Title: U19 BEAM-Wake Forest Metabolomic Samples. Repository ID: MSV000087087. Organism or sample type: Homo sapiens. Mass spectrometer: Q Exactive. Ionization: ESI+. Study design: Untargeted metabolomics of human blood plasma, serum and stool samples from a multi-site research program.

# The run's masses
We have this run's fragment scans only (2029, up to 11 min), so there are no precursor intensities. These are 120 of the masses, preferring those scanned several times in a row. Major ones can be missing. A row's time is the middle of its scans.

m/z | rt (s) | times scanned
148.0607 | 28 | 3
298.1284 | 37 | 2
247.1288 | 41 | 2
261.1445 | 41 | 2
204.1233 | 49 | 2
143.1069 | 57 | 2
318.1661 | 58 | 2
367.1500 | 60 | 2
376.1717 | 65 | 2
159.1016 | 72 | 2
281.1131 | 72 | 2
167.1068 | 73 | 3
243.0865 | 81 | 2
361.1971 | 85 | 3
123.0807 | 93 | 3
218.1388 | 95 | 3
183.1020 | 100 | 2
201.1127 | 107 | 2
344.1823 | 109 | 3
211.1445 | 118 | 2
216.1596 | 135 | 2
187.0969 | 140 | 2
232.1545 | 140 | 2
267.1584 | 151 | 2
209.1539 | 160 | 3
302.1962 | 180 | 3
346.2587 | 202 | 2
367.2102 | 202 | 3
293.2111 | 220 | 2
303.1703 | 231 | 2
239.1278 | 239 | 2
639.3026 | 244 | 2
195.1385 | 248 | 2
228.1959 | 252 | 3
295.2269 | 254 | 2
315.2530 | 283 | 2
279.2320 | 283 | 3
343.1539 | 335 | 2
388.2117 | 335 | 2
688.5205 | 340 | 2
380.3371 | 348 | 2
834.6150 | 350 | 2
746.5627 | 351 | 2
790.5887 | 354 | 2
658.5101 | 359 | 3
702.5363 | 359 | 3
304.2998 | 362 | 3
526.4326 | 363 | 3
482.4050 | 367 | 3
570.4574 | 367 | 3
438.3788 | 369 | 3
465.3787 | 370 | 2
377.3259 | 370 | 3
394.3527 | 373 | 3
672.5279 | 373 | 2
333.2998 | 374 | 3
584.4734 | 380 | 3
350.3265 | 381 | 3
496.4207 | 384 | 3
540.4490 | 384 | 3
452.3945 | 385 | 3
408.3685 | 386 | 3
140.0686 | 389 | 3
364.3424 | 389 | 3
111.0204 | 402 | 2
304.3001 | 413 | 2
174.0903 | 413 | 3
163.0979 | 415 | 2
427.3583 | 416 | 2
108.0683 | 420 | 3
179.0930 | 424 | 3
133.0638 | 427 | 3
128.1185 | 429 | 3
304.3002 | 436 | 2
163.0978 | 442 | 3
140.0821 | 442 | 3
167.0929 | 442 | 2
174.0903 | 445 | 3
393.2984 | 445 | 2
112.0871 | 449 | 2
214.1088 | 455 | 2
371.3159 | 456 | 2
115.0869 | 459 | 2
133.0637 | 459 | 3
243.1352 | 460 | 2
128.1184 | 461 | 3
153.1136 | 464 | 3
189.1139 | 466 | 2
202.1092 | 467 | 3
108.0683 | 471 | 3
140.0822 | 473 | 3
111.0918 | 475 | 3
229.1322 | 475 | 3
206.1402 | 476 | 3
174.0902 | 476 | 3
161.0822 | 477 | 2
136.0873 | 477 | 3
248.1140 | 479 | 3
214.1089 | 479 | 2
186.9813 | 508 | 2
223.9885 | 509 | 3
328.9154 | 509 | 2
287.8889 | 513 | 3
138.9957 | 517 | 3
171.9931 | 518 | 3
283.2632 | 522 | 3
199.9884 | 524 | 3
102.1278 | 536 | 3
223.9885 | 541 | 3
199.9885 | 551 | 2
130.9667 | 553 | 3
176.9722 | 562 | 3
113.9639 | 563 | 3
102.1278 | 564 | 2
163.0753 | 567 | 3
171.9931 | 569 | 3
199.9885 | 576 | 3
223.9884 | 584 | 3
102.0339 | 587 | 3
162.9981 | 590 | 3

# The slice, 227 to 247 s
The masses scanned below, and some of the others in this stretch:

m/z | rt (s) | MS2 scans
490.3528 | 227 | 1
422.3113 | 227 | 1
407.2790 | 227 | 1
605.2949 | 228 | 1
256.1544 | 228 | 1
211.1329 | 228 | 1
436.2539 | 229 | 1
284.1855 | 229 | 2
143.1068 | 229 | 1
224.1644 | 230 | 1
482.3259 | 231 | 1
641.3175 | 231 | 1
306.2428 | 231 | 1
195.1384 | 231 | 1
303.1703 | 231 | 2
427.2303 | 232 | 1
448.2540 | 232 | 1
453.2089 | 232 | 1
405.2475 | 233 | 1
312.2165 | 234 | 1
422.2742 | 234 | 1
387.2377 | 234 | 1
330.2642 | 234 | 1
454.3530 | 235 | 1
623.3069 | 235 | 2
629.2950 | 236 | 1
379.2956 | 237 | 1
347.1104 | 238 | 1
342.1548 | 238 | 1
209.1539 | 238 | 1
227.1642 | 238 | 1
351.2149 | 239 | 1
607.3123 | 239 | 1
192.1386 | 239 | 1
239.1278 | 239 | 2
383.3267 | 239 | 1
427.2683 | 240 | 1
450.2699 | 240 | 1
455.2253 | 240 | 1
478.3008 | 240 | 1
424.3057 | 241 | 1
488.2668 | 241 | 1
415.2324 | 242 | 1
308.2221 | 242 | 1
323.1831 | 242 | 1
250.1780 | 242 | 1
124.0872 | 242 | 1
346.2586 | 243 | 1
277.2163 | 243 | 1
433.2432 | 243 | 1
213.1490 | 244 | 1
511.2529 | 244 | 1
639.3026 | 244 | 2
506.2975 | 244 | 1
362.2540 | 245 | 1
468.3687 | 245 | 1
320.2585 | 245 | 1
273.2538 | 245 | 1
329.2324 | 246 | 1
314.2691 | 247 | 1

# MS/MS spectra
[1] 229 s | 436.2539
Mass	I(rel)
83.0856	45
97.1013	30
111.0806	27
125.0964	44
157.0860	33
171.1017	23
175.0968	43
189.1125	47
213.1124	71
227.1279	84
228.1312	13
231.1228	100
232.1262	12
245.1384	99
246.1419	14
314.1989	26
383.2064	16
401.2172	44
Tentative composition C20H38NO9+.
Peak assignments: 401.2172 = C20H33O8+; 383.2064 = C20H31O7+; 245.1384 = C12H21O5+; 231.1228 = C11H19O5+; 227.1279 = C12H19O4+; 213.1124 = C11H17O4+; 189.1125 = C9H17O4+; 175.0968 = C8H15O4+; 171.1017 = C9H15O3+; 157.0860 = C8H13O3+; 125.0964 = C8H13O+; 111.0806 = C7H11O+; 97.1013 = C7H13+; 83.0856 = C6H11+

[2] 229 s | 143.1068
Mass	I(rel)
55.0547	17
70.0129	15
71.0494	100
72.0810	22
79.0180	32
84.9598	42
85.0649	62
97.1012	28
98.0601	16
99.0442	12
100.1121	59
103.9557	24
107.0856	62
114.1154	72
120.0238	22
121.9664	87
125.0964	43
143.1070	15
Tentative composition C8H15O2+. Much of the strong signal is not assigned to this ion.

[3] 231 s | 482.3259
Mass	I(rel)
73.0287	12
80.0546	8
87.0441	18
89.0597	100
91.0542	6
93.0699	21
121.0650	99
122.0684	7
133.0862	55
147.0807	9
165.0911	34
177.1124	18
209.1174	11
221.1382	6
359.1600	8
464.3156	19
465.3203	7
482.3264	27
Mass differences fit H2O to 464.3156. By mass alone: 133.0862 C6H13O3+, 121.0650 C8H9O+, 93.0699 C7H9+, 91.0542 C7H7+, 89.0597 C4H9O2+, 87.0441 C4H7O2+, 73.0287 C3H5O2+. Tentative formulas, best first: C23H49NO7P+, score 0.24. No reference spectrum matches.

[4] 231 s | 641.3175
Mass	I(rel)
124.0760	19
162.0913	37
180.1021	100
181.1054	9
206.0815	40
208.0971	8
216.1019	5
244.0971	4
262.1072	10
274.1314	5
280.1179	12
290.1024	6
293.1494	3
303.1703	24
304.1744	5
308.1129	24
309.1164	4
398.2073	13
Tentative composition C33H45N4O9+. Another ion of the same compound would help confirm this. Estimated probability 0.62.
Peak assignments: 398.2073 = C22H28N3O4+; 308.1129 = C15H18NO6+; 303.1703 = C17H23N2O3+; 290.1024 = C15H16NO5+; 280.1179 = C14H18NO5+; 262.1072 = C14H16NO4+; 244.0971 = C14H14NO3+; 216.1019 = C13H14NO2+; 208.0971 = C11H14NO3+; 206.0815 = C11H12NO3+; 180.1021 = C10H14NO2+; 162.0913 = C10H12NO+; 124.0760 = C7H10NO+

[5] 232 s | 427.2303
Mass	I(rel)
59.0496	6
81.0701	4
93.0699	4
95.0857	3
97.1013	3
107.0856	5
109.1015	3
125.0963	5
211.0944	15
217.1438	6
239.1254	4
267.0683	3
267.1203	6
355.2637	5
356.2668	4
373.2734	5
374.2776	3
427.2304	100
Tentative composition C20H36NaO8+. Estimated probability 0.79.
Peak assignments: 427.2304 = C20H36NaO8+ precursor; 267.1203 = C12H20NaO5+; 239.1254 = C11H20NaO4+; 217.1438 = C11H21O4+; 211.0944 = C9H16NaO4+; 125.0963 = C8H13O+; 109.1015 = C8H13+; 107.0856 = C8H11+; 97.1013 = C7H13+; 95.0857 = C7H11+; 93.0699 = C7H9+; 81.0701 = C6H9+; 59.0496 = C3H7O+

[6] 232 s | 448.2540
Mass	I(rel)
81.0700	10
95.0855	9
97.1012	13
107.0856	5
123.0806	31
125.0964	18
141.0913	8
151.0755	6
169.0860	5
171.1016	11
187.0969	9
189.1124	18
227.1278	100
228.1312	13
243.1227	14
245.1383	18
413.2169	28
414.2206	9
Tentative composition C21H38NO9+.
Peak assignments: 413.2169 = C21H33O8+; 245.1383 = C12H21O5+; 243.1227 = C12H19O5+; 227.1278 = C12H19O4+; 189.1124 = C9H17O4+; 187.0969 = C9H15O4+; 171.1016 = C9H15O3+; 169.0860 = C9H13O3+; 151.0755 = C9H11O2+; 141.0913 = C8H13O2+; 125.0964 = C8H13O+; 123.0806 = C8H11O+; 107.0856 = C8H11+; 97.1012 = C7H13+; 95.0855 = C7H11+; 81.0700 = C6H9+

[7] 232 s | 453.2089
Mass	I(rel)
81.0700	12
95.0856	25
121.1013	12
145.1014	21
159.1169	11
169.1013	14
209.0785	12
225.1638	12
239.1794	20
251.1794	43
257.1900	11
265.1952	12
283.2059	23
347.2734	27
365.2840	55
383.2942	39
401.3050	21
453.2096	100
Likely formula C21H34O9 ([M+Na]+, ion C21H34NaO9+). A better scan would help confirm this. Estimated probability 0.86.
Peak assignments: 453.2096 = C21H34NaO9+ precursor; 283.2059 = C20H27O+; 265.1952 = C20H25+; 257.1900 = C18H25O+; 251.1794 = C19H23+; 239.1794 = C18H23+; 225.1638 = C17H21+; 209.0785 = C9H14NaO4+; 169.1013 = C13H13+; 159.1169 = C12H15+; 145.1014 = C11H13+; 121.1013 = C9H13+; 95.0856 = C7H11+; 81.0700 = C6H9+

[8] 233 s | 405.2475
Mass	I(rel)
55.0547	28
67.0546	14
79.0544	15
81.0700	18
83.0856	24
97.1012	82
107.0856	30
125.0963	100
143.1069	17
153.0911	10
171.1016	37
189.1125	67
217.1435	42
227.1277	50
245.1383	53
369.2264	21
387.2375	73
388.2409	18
Tentative composition C20H37O8+.
Peak assignments: 387.2375 = C20H35O7+; 369.2264 = C20H33O6+; 245.1383 = C12H21O5+; 227.1277 = C12H19O4+; 217.1435 = C11H21O4+; 189.1125 = C9H17O4+; 171.1016 = C9H15O3+; 153.0911 = C9H13O2+; 143.1069 = C8H15O2+; 125.0963 = C8H13O+; 107.0856 = C8H11+; 97.1012 = C7H13+; 83.0856 = C6H11+; 81.0700 = C6H9+; 79.0544 = C6H7+; 67.0546 = C5H7+; 55.0547 = C4H7+

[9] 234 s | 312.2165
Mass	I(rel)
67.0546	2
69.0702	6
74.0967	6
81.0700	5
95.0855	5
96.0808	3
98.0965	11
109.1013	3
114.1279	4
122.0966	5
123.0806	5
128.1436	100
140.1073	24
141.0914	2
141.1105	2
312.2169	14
Ion formula C17H30NO4+; adduct and structure open. A better scan would help confirm this. Estimated probability 0.95.
Peak assignments: 312.2169 = C17H30NO4+ precursor; 140.1073 = C8H14NO+; 128.1436 = C8H18N+; 123.0806 = C8H11O+; 122.0966 = C8H12N+; 98.0965 = C6H12N+; 95.0855 = C7H11+; 81.0700 = C6H9+; 74.0967 = C4H12N+; 69.0702 = C5H9+

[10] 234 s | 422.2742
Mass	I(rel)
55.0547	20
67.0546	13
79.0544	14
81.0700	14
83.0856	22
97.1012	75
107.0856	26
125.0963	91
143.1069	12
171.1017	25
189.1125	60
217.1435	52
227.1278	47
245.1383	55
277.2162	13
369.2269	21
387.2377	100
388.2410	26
Tentative composition C20H40NO8+.
Peak assignments: 387.2377 = C20H35O7+; 369.2269 = C20H33O6+; 277.2162 = C18H29O2+; 245.1383 = C12H21O5+; 227.1278 = C12H19O4+; 217.1435 = C11H21O4+; 189.1125 = C9H17O4+; 171.1017 = C9H15O3+; 143.1069 = C8H15O2+; 125.0963 = C8H13O+; 107.0856 = C8H11+; 97.1012 = C7H13+; 83.0856 = C6H11+; 81.0700 = C6H9+; 79.0544 = C6H7+; 67.0546 = C5H7+; 55.0547 = C4H7+

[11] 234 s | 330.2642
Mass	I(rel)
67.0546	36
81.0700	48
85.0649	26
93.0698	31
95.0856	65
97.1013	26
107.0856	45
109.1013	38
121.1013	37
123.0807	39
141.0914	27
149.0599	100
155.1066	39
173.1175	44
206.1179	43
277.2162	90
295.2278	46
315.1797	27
Likely formula C18H32O4 ([M+NH4]+, ion C18H36NO4+). Estimated probability 0.83.
Peak assignments: 295.2278 = C18H31O3+; 277.2162 = C18H29O2+; 173.1175 = C9H17O3+; 155.1066 = C9H15O2+; 149.0599 = C9H9O2+; 141.0914 = C8H13O2+; 123.0807 = C8H11O+; 121.1013 = C9H13+; 109.1013 = C8H13+; 107.0856 = C8H11+; 97.1013 = C7H13+; 95.0856 = C7H11+; 93.0698 = C7H9+; 85.0649 = C5H9O+; 81.0700 = C6H9+; 67.0546 = C5H7+

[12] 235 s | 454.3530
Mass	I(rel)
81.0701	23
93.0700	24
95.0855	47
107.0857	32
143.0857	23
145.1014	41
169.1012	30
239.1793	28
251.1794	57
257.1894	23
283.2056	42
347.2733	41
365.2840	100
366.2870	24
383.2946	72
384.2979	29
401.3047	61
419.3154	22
Likely formula C26H44O5 ([M+NH4]+, ion C26H48NO5+). Estimated probability 0.89.
Peak assignments: 419.3154 = C26H43O4+; 401.3047 = C26H41O3+; 383.2946 = C26H39O2+; 365.2840 = C26H37O+; 239.1793 = C18H23+; 169.1012 = C13H13+; 145.1014 = C11H13+; 143.0857 = C11H11+; 107.0857 = C8H11+; 95.0855 = C7H11+; 93.0700 = C7H9+; 81.0701 = C6H9+

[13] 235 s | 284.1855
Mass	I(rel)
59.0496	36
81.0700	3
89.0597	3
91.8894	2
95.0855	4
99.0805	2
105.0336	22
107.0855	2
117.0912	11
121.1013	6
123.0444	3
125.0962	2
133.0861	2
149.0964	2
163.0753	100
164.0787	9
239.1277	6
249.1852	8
Tentative composition C15H26NO4+. Much of the strong signal is not assigned to this ion.

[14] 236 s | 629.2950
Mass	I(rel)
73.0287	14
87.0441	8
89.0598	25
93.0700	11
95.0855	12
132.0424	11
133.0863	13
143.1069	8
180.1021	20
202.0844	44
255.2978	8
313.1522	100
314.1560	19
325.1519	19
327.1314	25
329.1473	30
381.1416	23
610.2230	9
Likely formula C33H42N4O7 ([M+Na]+, ion C33H42N4NaO7+). Estimated probability 0.85.
Peak assignments: 329.1473 = C16H22N2NaO4+; 313.1522 = C16H22N2NaO3+; 202.0844 = C10H13NNaO2+; 180.1021 = C10H14NO2+; 143.1069 = C8H15O2+; 132.0424 = C6H7NNaO+; 95.0855 = C7H11+; 93.0700 = C7H9+; 87.0441 = C4H7O2+; 73.0287 = C3H5O2+

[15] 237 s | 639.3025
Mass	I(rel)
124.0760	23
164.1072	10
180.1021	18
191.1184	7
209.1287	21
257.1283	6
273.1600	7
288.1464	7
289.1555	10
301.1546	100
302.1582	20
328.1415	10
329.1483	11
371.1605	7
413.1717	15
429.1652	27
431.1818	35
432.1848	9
By mass alone: 164.1072 C10H14NO+, 124.0760 C7H10NO+. Formula: undetermined. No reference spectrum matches.

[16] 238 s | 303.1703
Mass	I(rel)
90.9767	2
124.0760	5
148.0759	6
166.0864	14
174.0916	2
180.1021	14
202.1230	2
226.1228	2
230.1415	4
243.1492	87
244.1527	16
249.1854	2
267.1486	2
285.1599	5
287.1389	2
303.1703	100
[M+H]+ of C17H22N2O3; a weak lead is CCC1=C(C)C(=O)NC1=Cc1[nH]c(C)c(CCC(=O)O)c1C or something close to it. Estimated probability 0.52. Class: Tetrapyrroles and derivatives.
Peak assignments: 303.1703 = C17H23N2O3+ precursor; 285.1599 = C17H21N2O2+; 243.1492 = C15H19N2O+; 180.1021 = C10H14NO2+; 166.0864 = C9H12NO2+; 148.0759 = C9H10NO+; 124.0760 = C7H10NO+
Chance of each structure for C17H22N2O3 [M+H]+: 29% CCC1=C(C)C(=O)NC1=Cc1[nH]c(C)c(CCC(=O)O)c1C; 5% CCC1=C(CC)C(=Cc2[nH]cc(CCC(=O)O)c2C)NC1=O; 4% CCC1=C(C)C(=O)NC1=Cc1cc(C)c(CCCC(=O)O)[nH]1; 62% other

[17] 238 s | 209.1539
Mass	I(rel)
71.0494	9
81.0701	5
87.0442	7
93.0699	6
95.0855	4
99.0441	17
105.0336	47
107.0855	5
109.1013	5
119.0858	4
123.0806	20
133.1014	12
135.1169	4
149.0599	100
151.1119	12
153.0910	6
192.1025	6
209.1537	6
Likely formula C13H20O2 ([M+H]+, ion C13H21O2+). Estimated probability 0.84.
Peak assignments: 209.1537 = C13H21O2+ precursor; 153.0910 = C9H13O2+; 151.1119 = C10H15O+; 135.1169 = C10H15+; 133.1014 = C10H13+; 123.0806 = C8H11O+; 119.0858 = C9H11+; 109.1013 = C8H13+; 107.0855 = C8H11+; 105.0336 = C7H5O+; 99.0441 = C5H7O2+; 95.0855 = C7H11+; 93.0699 = C7H9+; 87.0442 = C4H7O2+; 81.0701 = C6H9+; 71.0494 = C4H7O+
Chance of each structure for C13H20O2 [M+H]+: 6% CC(=O)C=CC12OC1(C)CCCC2(C)C; 6% CC1=CC(=O)CC(C)(C)C1C=CC(C)O; 88% other

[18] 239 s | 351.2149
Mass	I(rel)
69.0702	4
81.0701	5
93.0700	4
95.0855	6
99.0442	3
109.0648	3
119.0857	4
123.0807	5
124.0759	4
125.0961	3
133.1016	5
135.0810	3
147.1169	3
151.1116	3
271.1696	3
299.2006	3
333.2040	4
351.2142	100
Tentative composition C18H32NaO5+. Another ion of the same compound would help confirm this. Estimated probability 0.67.
Peak assignments: 351.2142 = C18H32NaO5+ precursor; 333.2040 = C18H30NaO4+; 151.1116 = C10H15O+; 147.1169 = C11H15+; 135.0810 = C9H11O+; 133.1016 = C10H13+; 125.0961 = C8H13O+; 123.0807 = C8H11O+; 119.0857 = C9H11+; 109.0648 = C7H9O+; 99.0442 = C5H7O2+; 95.0855 = C7H11+; 93.0700 = C7H9+; 81.0701 = C6H9+; 69.0702 = C5H9+

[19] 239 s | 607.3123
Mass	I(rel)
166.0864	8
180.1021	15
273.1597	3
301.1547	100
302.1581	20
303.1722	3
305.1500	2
Comes out with scan 14, and the two masses fit one molecule, C33H42N4O7, as [M+Na]+ there and [M+H]+ here. That would make the ion C33H43N4O7+.
Peak assignments: 301.1547 = C17H21N2O3+; 180.1021 = C10H14NO2+; 166.0864 = C9H12NO2+

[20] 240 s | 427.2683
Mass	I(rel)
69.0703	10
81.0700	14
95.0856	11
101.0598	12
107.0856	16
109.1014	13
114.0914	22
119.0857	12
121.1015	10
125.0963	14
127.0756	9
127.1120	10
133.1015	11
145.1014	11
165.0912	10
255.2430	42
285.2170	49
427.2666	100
By mass alone: 145.1014 C11H13+, 133.1015 C10H13+, 127.1120 C8H15O+, 127.0756 C7H11O2+, 125.0963 C8H13O+, 121.1015 C9H13+, 119.0857 C9H11+, 114.0914 C6H12NO+, 109.1014 C8H13+, 107.0856 C8H11+, 101.0598 C5H9O2+, 95.0856 C7H11+, 81.0700 C6H9+, 69.0703 C5H9+. Formula: undetermined. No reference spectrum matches.

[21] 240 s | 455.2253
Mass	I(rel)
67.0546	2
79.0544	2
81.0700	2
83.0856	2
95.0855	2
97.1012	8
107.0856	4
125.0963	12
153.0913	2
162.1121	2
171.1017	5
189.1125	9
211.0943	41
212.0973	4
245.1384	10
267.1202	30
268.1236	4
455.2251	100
Tentative composition C21H36NaO9+.
Peak assignments: 455.2251 = C21H36NaO9+ precursor; 267.1202 = C12H20NaO5+; 245.1384 = C12H21O5+; 211.0943 = C9H16NaO4+; 189.1125 = C9H17O4+; 171.1017 = C9H15O3+; 153.0913 = C9H13O2+; 125.0963 = C8H13O+; 107.0856 = C8H11+; 97.1012 = C7H13+; 95.0855 = C7H11+; 83.0856 = C6H11+; 81.0700 = C6H9+; 67.0546 = C5H7+

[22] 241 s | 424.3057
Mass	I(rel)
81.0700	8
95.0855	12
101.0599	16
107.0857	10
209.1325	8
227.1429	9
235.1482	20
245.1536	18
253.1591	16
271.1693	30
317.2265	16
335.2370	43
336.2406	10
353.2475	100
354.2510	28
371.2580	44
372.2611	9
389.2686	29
[M+NH4]+ of C24H38O5; best candidate, uncertain: 7-Ketodeoxycholic acid, CC(CCC(=O)O)C1CCC2C3C(=O)CC4CC(O)CCC4(C)C3CC(O)C12C. Estimated probability 0.66.
Peak assignments: 389.2686 = C24H37O4+; 371.2580 = C24H35O3+; 353.2475 = C24H33O2+; 335.2370 = C24H31O+; 227.1429 = C16H19O+; 209.1325 = C16H17+; 107.0857 = C8H11+; 101.0599 = C5H9O2+; 95.0855 = C7H11+; 81.0700 = C6H9+
Chance of each structure for C24H38O5 [M+NH4]+: 66% 7-Ketodeoxycholic acid, CC(CCC(=O)O)C1CCC2C3C(=O)CC4CC(O)CCC4(C)C3CC(O)C12C; 34% other

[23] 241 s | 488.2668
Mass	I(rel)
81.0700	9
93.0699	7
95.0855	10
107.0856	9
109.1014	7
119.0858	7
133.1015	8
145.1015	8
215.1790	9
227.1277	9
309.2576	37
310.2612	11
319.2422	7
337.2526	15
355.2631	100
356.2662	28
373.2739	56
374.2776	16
Likely formula C24H38O7S ([M+NH4]+, ion C24H42NO7S+).

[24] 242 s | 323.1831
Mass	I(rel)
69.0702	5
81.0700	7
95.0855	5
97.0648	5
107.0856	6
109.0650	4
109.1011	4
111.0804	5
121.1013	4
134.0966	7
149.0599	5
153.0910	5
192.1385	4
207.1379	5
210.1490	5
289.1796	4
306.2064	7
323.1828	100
Likely formula C16H28O5 ([M+Na]+, ion C16H28NaO5+). Another ion of the same compound would help confirm this. Estimated probability 0.87.
Peak assignments: 323.1828 = C16H28NaO5+ precursor; 207.1379 = C13H19O2+; 153.0910 = C9H13O2+; 149.0599 = C9H9O2+; 121.1013 = C9H13+; 111.0804 = C7H11O+; 109.1011 = C8H13+; 109.0650 = C7H9O+; 107.0856 = C8H11+; 97.0648 = C6H9O+; 95.0855 = C7H11+; 81.0700 = C6H9+; 69.0702 = C5H9+

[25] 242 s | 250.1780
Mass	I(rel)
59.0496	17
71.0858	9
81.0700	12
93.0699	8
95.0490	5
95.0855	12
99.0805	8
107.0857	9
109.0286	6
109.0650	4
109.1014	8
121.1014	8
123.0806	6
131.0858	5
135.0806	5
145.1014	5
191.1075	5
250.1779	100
[M+Na]+ of C13H25NO2; a weak lead is 13-aminotridec-8-enoic acid, NCCCCC=CCCCCCCC(=O)O or something close to it. Another ion of the same compound would help confirm this. Estimated probability 0.60.
Peak assignments: 250.1779 = C13H25NNaO2+ precursor; 145.1014 = C11H13+; 135.0806 = C9H11O+; 131.0858 = C10H11+; 123.0806 = C8H11O+; 121.1014 = C9H13+; 109.1014 = C8H13+; 109.0650 = C7H9O+; 107.0857 = C8H11+; 99.0805 = C6H11O+; 95.0855 = C7H11+; 95.0490 = C6H7O+; 93.0699 = C7H9+; 81.0700 = C6H9+; 71.0858 = C5H11+; 59.0496 = C3H7O+

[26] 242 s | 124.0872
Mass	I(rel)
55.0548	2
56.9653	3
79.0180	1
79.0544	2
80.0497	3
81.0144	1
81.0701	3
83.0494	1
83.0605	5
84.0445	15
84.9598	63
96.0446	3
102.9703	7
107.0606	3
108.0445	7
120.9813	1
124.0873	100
Tentative composition C6H10N3+. May be an in-source fragment.

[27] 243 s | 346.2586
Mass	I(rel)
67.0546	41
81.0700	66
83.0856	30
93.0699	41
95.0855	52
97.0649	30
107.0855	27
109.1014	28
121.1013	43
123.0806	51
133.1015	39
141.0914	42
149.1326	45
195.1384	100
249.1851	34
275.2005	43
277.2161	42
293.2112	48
Likely formula C18H32O5 ([M+NH4]+, ion C18H36NO5+). Estimated probability 0.97.
Peak assignments: 293.2112 = C18H29O3+; 275.2005 = C18H27O2+; 249.1851 = C16H25O2+; 149.1326 = C11H17+; 141.0914 = C8H13O2+; 133.1015 = C10H13+; 123.0806 = C8H11O+; 121.1013 = C9H13+; 109.1014 = C8H13+; 107.0855 = C8H11+; 97.0649 = C6H9O+; 95.0855 = C7H11+; 93.0699 = C7H9+; 83.0856 = C6H11+; 81.0700 = C6H9+; 67.0546 = C5H7+

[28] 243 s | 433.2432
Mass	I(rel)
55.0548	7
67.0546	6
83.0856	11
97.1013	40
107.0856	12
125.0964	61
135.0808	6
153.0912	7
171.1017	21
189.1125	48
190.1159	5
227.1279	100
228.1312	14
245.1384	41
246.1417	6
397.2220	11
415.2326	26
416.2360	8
Likely magnesium adduct ion: MgC18H39N3O5S+. Estimated probability 0.54.

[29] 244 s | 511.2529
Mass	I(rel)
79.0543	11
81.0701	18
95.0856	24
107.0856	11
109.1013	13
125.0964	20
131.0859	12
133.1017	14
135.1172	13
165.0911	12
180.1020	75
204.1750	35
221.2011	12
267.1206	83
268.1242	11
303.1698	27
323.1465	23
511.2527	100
Tentative composition C24H40NaO10+. Another ion of the same compound would help confirm this. Estimated probability 0.82.
Peak assignments: 511.2527 = C24H40NaO10+ precursor; 323.1465 = C15H24NaO6+; 267.1206 = C12H20NaO5+; 165.0911 = C10H13O2+; 135.1172 = C10H15+; 133.1017 = C10H13+; 131.0859 = C10H11+; 125.0964 = C8H13O+; 109.1013 = C8H13+; 107.0856 = C8H11+; 95.0856 = C7H11+; 81.0701 = C6H9+; 79.0543 = C6H7+

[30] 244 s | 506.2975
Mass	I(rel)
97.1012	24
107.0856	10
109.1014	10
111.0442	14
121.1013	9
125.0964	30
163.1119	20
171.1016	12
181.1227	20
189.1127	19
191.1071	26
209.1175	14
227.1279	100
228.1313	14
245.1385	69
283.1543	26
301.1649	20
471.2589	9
Tentative composition C24H44NO10+. Estimated probability 0.88.
Peak assignments: 471.2589 = C24H39O9+; 301.1649 = C15H25O6+; 283.1543 = C15H23O5+; 245.1385 = C12H21O5+; 227.1279 = C12H19O4+; 209.1175 = C12H17O3+; 191.1071 = C12H15O2+; 189.1127 = C9H17O4+; 181.1227 = C11H17O2+; 171.1016 = C9H15O3+; 163.1119 = C11H15O+; 125.0964 = C8H13O+; 121.1013 = C9H13+; 111.0442 = C6H7O2+; 109.1014 = C8H13+; 107.0856 = C8H11+; 97.1012 = C7H13+

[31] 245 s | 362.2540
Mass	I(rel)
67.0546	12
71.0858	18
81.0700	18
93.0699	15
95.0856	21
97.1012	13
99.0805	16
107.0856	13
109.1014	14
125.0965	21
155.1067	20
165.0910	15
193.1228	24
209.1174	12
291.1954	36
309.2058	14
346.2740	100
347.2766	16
Likely formula C18H32O6 ([M+NH4]+, ion C18H36NO6+). Estimated probability 0.95.
Peak assignments: 309.2058 = C18H29O4+; 291.1954 = C18H27O3+; 193.1228 = C12H17O2+; 165.0910 = C10H13O2+; 155.1067 = C9H15O2+; 125.0965 = C8H13O+; 109.1014 = C8H13+; 107.0856 = C8H11+; 99.0805 = C6H11O+; 97.1012 = C7H13+; 95.0856 = C7H11+; 93.0699 = C7H9+; 81.0700 = C6H9+; 71.0858 = C5H11+; 67.0546 = C5H7+

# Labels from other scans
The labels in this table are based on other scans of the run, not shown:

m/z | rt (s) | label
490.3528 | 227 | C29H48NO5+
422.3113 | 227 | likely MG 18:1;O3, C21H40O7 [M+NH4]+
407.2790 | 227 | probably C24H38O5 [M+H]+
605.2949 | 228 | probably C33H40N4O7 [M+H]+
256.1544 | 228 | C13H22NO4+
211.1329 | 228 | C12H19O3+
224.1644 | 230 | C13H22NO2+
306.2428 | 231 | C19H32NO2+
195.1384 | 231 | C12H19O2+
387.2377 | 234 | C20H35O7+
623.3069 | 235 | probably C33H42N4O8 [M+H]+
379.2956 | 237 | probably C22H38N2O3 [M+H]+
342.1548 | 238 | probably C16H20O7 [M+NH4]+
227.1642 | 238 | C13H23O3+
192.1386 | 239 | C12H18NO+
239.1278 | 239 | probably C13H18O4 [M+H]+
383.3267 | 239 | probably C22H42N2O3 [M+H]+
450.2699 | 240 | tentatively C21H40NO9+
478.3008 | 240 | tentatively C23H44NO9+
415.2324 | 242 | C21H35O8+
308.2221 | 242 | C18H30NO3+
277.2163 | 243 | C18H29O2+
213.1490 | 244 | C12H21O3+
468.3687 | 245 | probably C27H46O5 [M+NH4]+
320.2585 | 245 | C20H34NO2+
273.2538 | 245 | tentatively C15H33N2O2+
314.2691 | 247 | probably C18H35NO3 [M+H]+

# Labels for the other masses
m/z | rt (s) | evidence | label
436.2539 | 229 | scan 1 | tentatively C20H38NO9+
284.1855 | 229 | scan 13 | tentatively C15H26NO4+ (the spectrum may be mixed)
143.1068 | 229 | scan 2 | tentatively C8H15O2+ (the spectrum may be mixed)
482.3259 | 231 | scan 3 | unlabelled
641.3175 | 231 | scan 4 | tentatively C33H45N4O9+
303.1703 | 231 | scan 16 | tentatively CCC1=C(C)C(=O)NC1=Cc1[nH]c(C)c(CCC(=O)O)c1C or an isomer, C17H22N2O3 [M+H]+
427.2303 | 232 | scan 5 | tentatively C20H36NaO8+
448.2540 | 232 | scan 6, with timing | probably [M+NH4]+ of the molecule that gives 453.2089 (C21H34O9)
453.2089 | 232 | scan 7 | probably C21H34O9 [M+Na]+
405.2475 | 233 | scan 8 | tentatively C20H37O8+
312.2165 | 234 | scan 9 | probably C17H30NO4+
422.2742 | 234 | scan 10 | tentatively C20H40NO8+
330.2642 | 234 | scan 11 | probably C18H32O4 [M+NH4]+
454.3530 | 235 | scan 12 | probably C26H44O5 [M+NH4]+
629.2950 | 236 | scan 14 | probably C33H42N4O7 [M+Na]+
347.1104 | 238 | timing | probably [M+Na]+ of the molecule that gives 342.1548 (C16H20O7)
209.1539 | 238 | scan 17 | probably C13H20O2 [M+H]+
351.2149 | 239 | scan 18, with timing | probably [M+Na]+ of the molecule that gives 346.2586 (C18H32O5)
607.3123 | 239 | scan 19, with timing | probably [M+H]+ of the molecule that gives 629.2950 (C33H42N4O7)
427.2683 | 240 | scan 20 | unlabelled
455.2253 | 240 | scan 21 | tentatively C21H36NaO9+
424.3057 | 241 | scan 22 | tentatively 7-Ketodeoxycholic acid, C24H38O5 [M+NH4]+
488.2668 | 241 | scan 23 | probably C24H38O7S [M+NH4]+
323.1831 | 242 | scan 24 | probably C16H28O5 [M+Na]+
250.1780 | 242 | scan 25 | tentatively 13-aminotridec-8-enoic acid or an isomer, C13H25NO2 [M+Na]+
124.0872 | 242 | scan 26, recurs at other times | tentatively C6H10N3+ (perhaps background, or a peak's tail)
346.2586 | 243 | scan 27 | probably C18H32O5 [M+NH4]+
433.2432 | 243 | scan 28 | probably a magnesium adduct ion
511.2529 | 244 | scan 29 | tentatively C24H40NaO10+
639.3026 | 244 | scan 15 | unlabelled
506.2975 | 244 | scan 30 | tentatively C24H44NO10+
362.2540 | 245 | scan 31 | probably C18H32O6 [M+NH4]+
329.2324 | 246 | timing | probably [M+H]+ of the molecule that gives 346.2586 (C18H32O5)

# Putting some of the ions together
- At 232 s, 2 masses probably come from one molecule, C21H34O9: 453.2089 [M+Na]+ and 448.2540 [M+NH4]+.
- At 236 s, 2 masses probably come from one molecule, C33H42N4O7: 629.2950 [M+Na]+ and 607.3123 [M+H]+.
- At 238 s, 2 masses probably come from one molecule, C16H20O7: 342.1548 [M+NH4]+ and 347.1104 [M+Na]+.
- At 243 s, 3 masses probably come from one molecule, C18H32O5: 346.2586 [M+NH4]+, 329.2324 [M+H]+ and 351.2149 [M+Na]+.